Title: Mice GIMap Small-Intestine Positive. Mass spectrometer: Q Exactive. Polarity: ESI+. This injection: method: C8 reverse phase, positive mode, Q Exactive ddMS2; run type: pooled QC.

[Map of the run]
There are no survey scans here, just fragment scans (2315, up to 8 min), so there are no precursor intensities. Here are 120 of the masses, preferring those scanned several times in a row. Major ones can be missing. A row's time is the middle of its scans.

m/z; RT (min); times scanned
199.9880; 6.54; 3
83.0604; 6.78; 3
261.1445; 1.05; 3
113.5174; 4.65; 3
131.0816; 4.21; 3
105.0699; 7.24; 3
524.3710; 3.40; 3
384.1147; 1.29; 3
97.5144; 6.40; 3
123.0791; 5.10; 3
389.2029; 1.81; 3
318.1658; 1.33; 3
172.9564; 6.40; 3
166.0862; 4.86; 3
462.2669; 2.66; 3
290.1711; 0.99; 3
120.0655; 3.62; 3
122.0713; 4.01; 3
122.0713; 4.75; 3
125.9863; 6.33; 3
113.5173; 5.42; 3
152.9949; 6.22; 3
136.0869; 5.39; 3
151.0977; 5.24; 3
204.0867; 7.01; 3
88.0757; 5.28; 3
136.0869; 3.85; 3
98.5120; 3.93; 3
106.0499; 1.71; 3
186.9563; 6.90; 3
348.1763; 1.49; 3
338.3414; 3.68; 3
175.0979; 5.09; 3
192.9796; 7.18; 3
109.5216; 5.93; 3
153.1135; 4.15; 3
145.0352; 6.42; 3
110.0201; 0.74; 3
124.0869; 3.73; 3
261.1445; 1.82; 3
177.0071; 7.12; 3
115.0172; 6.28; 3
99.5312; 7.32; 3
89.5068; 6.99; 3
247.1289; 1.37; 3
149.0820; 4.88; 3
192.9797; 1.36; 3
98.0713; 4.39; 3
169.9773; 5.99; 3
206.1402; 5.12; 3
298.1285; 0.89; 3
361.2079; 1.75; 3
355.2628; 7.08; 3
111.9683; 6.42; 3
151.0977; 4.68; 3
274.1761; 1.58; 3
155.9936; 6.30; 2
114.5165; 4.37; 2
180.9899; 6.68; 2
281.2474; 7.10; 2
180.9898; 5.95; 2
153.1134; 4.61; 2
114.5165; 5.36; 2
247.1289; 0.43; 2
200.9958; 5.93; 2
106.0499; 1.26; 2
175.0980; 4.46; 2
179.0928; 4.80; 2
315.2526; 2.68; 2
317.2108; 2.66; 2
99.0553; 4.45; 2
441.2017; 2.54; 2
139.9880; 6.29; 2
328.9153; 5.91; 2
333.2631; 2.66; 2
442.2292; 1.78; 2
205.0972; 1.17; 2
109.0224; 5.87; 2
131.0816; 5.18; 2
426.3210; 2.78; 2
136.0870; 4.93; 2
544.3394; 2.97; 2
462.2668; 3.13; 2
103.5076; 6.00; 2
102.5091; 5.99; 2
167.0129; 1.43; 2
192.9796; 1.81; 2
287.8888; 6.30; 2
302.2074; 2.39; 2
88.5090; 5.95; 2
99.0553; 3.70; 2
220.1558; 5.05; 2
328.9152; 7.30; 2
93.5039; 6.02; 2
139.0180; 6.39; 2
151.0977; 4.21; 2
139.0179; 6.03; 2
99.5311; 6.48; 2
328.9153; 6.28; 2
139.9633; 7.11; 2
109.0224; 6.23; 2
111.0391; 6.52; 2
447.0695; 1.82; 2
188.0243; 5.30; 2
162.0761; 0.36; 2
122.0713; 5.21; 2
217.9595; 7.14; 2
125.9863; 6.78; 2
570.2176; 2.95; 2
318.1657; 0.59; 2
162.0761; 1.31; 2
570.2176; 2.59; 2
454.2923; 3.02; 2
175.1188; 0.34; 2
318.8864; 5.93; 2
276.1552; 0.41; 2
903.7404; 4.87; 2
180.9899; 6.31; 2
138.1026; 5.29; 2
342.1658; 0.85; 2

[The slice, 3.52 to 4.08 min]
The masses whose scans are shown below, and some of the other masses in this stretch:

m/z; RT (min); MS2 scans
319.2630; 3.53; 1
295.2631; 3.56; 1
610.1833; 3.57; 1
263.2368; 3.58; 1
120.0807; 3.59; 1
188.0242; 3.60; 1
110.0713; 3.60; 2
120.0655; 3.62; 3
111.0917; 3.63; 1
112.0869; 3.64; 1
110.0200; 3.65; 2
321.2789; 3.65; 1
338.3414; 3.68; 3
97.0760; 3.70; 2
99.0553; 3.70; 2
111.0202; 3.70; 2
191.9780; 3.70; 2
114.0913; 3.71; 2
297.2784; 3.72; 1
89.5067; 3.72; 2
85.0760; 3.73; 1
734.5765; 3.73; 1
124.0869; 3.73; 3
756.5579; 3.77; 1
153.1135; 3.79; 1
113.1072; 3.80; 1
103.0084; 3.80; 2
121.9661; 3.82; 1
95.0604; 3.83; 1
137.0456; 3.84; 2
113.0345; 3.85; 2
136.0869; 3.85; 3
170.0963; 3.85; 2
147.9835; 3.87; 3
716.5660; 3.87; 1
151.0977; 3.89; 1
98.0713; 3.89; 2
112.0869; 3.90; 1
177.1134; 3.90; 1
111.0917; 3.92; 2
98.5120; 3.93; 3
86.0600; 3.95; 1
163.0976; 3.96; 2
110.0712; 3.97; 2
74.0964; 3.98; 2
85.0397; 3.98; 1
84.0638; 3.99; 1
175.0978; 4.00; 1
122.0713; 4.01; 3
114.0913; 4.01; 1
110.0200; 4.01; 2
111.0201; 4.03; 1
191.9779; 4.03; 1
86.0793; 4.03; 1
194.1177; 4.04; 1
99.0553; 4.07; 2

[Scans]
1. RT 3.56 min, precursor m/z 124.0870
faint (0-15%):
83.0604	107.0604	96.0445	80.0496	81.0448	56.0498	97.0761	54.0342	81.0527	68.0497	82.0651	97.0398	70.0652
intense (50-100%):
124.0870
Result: Composition C6H10N3+; not identified further. Confidence 1.00.

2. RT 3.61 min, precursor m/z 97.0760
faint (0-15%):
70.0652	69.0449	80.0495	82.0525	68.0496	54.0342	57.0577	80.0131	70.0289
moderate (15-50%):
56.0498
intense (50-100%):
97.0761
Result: Fragment formulas: 80.0495 C5H6N+, 70.0652 C4H8N+, 69.0449 C3H5N2+, 56.0498 C3H6N+. Composition C5H9N2+; not identified further. Confidence 1.00.

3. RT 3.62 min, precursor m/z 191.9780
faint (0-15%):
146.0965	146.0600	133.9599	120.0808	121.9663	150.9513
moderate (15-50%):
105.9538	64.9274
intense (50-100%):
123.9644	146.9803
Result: Ranked ion formulas (unconfirmed): C5H6NO3S2+ 0.75. The first would be C5H5NO3S2 as [M+H]+.

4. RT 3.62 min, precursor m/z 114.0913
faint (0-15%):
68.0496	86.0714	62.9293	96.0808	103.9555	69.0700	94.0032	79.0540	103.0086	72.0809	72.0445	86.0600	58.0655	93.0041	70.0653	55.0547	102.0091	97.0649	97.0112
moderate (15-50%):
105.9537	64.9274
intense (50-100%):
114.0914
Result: Fragments: 96.0808 C6H10N+, 79.0540 C6H7+, 69.0700 C5H9+, 68.0496 C4H6N+. C6H12NO+; most likely C6H11NO as [M+H]+. No structure assigned.

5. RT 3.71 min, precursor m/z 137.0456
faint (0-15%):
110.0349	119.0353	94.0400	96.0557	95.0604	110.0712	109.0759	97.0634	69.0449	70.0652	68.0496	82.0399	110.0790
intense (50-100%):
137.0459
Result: Assigned ions: 119.0353 C5H3N4+, 110.0349 C4H4N3O+, 94.0400 C4H4N3+, 82.0399 C3H4N3+, 69.0449 C3H5N2+. C5H5N4O+; most likely C5H4N4O as [M+H]+. No structure assigned. Confidence 0.94.
Possible structures for C5H4N4O [M+H]+ (probability): Hypoxanthine, Oc1ncnc2nc[nH]c12: 0.34; Allopurinol, Oc1ncnc2n[nH]cc12: 0.07; 3-hydroxyimidazo[4,5-b]pyrazine, On1cnc2nccnc21: 0.04; something else: 0.55

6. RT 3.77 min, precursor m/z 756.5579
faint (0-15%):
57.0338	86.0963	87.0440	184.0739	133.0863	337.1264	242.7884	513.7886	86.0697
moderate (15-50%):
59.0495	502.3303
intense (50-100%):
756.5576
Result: Probably HexCer 34:0;O4, C40H79NO10, as [M+Na]+. Another ion of the same compound would help confirm this. Confidence 0.87.

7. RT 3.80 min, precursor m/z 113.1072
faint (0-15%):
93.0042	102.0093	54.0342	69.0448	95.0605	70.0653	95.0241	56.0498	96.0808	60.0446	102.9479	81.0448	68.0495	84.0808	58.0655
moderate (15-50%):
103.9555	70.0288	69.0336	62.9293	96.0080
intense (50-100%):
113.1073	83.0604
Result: Fragment formulas: 83.0604 C4H7N2+, 54.0342 C3H4N+. C6H13N2+; most likely C6H12N2 as [M+H]+. No structure assigned.

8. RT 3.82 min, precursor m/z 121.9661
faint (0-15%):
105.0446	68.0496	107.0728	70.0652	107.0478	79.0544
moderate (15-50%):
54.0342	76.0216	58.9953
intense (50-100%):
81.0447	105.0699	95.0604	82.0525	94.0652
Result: Not annotated.

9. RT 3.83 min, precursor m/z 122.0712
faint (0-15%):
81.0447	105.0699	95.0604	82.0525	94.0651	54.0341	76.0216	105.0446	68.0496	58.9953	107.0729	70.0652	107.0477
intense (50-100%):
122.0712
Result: Fragments: 95.0604 C5H7N2+, 81.0447 C4H5N2+. Composition C6H8N3+; not identified further. Confidence 1.00.

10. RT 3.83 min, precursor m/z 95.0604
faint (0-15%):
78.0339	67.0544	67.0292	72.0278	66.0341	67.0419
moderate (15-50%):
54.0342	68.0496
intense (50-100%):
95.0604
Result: Composition C5H7N2+; not identified further. Confidence 1.00. Class: Organonitrogen compounds.

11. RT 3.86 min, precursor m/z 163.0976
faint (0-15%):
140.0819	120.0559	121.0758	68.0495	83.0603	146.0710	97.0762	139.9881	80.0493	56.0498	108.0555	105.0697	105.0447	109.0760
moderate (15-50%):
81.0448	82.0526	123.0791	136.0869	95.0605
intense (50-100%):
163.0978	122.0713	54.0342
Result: Composition C8H11N4+; not identified further. Confidence 1.00.

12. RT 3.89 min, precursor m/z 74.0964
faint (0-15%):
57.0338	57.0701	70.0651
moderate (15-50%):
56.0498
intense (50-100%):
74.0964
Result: Tentative composition C4H12N+.

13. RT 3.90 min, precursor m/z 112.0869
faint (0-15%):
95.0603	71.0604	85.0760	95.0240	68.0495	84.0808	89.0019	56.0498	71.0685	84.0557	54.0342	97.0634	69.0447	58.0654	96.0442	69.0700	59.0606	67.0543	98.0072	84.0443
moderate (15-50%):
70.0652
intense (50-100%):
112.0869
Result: Assigned product ions: 95.0603 C5H7N2+, 85.0760 C4H9N2+, 71.0604 C3H7N2+, 70.0652 C4H8N+, 68.0495 C4H6N+, 56.0498 C3H6N+. Composition C5H10N3+; not identified further. Confidence 1.00.

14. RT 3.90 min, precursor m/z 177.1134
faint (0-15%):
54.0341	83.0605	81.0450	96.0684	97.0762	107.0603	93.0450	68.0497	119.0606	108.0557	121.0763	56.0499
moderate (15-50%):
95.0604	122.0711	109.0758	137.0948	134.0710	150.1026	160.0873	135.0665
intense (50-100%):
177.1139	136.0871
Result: Composition C9H13N4+; not identified further. Confidence 1.00.

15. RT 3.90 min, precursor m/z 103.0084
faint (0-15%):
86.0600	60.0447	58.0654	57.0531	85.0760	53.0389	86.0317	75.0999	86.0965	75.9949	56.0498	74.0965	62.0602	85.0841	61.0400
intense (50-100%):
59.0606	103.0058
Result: Unassigned.

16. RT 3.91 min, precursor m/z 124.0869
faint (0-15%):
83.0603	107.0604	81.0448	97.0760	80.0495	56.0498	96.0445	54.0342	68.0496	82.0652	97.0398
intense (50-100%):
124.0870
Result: Composition C6H10N3+; not identified further. Confidence 1.00.

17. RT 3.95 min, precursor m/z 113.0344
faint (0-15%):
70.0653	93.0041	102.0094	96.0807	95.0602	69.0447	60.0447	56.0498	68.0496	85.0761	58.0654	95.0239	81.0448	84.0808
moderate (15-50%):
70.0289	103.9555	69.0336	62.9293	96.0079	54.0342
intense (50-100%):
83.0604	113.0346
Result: Composition C4H5N2O2+; not identified further.

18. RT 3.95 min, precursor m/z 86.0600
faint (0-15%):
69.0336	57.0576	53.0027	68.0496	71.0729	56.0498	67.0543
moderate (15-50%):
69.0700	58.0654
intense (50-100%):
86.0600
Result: C4H8NO+; most likely C4H7NO as [M+H]+. No structure assigned.

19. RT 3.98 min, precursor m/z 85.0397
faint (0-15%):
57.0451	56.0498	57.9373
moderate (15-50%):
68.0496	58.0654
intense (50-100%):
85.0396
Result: C3H5N2O+; most likely C3H4N2O as [M+H]+. No structure assigned.

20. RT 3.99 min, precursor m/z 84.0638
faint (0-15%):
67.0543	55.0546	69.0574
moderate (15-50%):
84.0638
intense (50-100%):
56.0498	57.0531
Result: Mass differences fit HCN to 57.0531.

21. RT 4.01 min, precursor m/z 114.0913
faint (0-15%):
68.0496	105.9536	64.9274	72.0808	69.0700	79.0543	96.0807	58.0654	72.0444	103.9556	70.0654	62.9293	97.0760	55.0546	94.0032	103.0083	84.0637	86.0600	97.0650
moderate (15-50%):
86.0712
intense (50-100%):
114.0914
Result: C6H12NO+; most likely C6H11NO as [M+H]+. No structure assigned. Confidence 0.73.
Possible structures for C6H11NO [M+H]+ (probability): Caprolactam, OC1=NCCCCC1: 0.17; 3-iminohexan-2-one, CCCC(=N)C(C)=O: 0.06; 2-hydroxyhexanenitrile, CCCCC(O)C#N: 0.04; something else: 0.73

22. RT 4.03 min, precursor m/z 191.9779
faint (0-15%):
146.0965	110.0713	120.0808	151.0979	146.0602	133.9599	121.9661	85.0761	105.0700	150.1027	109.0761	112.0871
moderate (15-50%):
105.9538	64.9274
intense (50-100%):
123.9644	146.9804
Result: Ranked ion formulas (unconfirmed): C5H6NO3S2+ 0.45.

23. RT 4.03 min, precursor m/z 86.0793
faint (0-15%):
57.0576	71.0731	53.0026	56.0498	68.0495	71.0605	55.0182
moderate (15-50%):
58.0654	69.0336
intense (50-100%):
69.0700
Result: Unassigned.

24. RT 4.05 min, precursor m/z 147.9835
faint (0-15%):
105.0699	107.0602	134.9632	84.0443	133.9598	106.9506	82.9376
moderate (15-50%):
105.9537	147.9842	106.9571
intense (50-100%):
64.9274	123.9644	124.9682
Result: Reads as inorganic or metal-containing ion. Confidence 0.80.

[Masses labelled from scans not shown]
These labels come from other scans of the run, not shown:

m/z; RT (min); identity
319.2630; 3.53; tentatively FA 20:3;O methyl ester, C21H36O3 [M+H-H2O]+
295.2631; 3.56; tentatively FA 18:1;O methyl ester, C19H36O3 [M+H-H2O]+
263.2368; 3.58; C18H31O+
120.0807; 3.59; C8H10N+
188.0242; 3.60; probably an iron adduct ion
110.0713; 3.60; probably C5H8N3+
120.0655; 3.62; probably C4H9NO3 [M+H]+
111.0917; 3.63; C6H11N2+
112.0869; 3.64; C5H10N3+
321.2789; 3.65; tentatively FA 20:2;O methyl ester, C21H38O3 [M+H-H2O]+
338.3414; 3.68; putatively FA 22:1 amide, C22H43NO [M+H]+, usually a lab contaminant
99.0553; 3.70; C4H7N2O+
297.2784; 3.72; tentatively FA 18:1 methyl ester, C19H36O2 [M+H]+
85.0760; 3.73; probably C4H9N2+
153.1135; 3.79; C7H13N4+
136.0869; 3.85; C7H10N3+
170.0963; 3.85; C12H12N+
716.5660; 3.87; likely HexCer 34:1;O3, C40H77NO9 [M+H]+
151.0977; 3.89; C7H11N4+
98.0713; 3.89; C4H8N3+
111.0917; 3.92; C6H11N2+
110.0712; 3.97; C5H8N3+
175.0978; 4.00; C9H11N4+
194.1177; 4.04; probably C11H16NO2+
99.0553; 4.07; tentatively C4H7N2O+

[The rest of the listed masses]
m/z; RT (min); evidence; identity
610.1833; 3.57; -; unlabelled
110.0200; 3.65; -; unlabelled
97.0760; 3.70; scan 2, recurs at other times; C5H9N2+ (perhaps background, or a peak's tail)
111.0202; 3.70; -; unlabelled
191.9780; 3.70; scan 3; unlabelled
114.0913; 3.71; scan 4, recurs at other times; probably C6H11NO [M+H]+ (perhaps background, or a peak's tail)
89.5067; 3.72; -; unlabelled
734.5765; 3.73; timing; probably [M+H]+ of the molecule that gives 756.5579 (likely HexCer 34:0;O4)
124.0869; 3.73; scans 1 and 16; C6H10N3+
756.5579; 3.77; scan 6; likely HexCer 34:0;O4, C40H79NO10 [M+Na]+
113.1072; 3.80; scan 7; probably C6H12N2 [M+H]+
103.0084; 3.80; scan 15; unlabelled
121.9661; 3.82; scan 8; unlabelled
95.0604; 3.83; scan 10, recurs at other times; C5H7N2+ (perhaps background, or a peak's tail)
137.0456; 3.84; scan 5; probably C5H4N4O [M+H]+
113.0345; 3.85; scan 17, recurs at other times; probably C4H5N2O2+ (perhaps background, or a peak's tail)
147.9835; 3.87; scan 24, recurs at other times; probably an inorganic or metal-containing ion (perhaps background, or a peak's tail)
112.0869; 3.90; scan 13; C5H10N3+
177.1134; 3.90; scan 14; C9H13N4+
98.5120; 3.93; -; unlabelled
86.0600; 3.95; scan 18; probably C4H7NO [M+H]+
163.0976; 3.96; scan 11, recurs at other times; C8H11N4+ (perhaps background, or a peak's tail)
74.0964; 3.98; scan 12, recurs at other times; tentatively C4H12N+ (perhaps background, or a peak's tail)
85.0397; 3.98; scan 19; probably C3H4N2O [M+H]+
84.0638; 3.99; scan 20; unlabelled
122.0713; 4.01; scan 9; C6H8N3+
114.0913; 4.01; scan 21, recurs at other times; probably C6H11NO [M+H]+ (perhaps background, or a peak's tail)
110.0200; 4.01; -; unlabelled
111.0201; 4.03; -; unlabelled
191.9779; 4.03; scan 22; unlabelled
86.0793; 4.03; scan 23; unlabelled

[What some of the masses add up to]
- At 3.77 min, 2 masses probably come from one molecule, likely HexCer 34:0;O4 (C40H79NO10): 756.5579 [M+Na]+ and 734.5765 [M+H]+.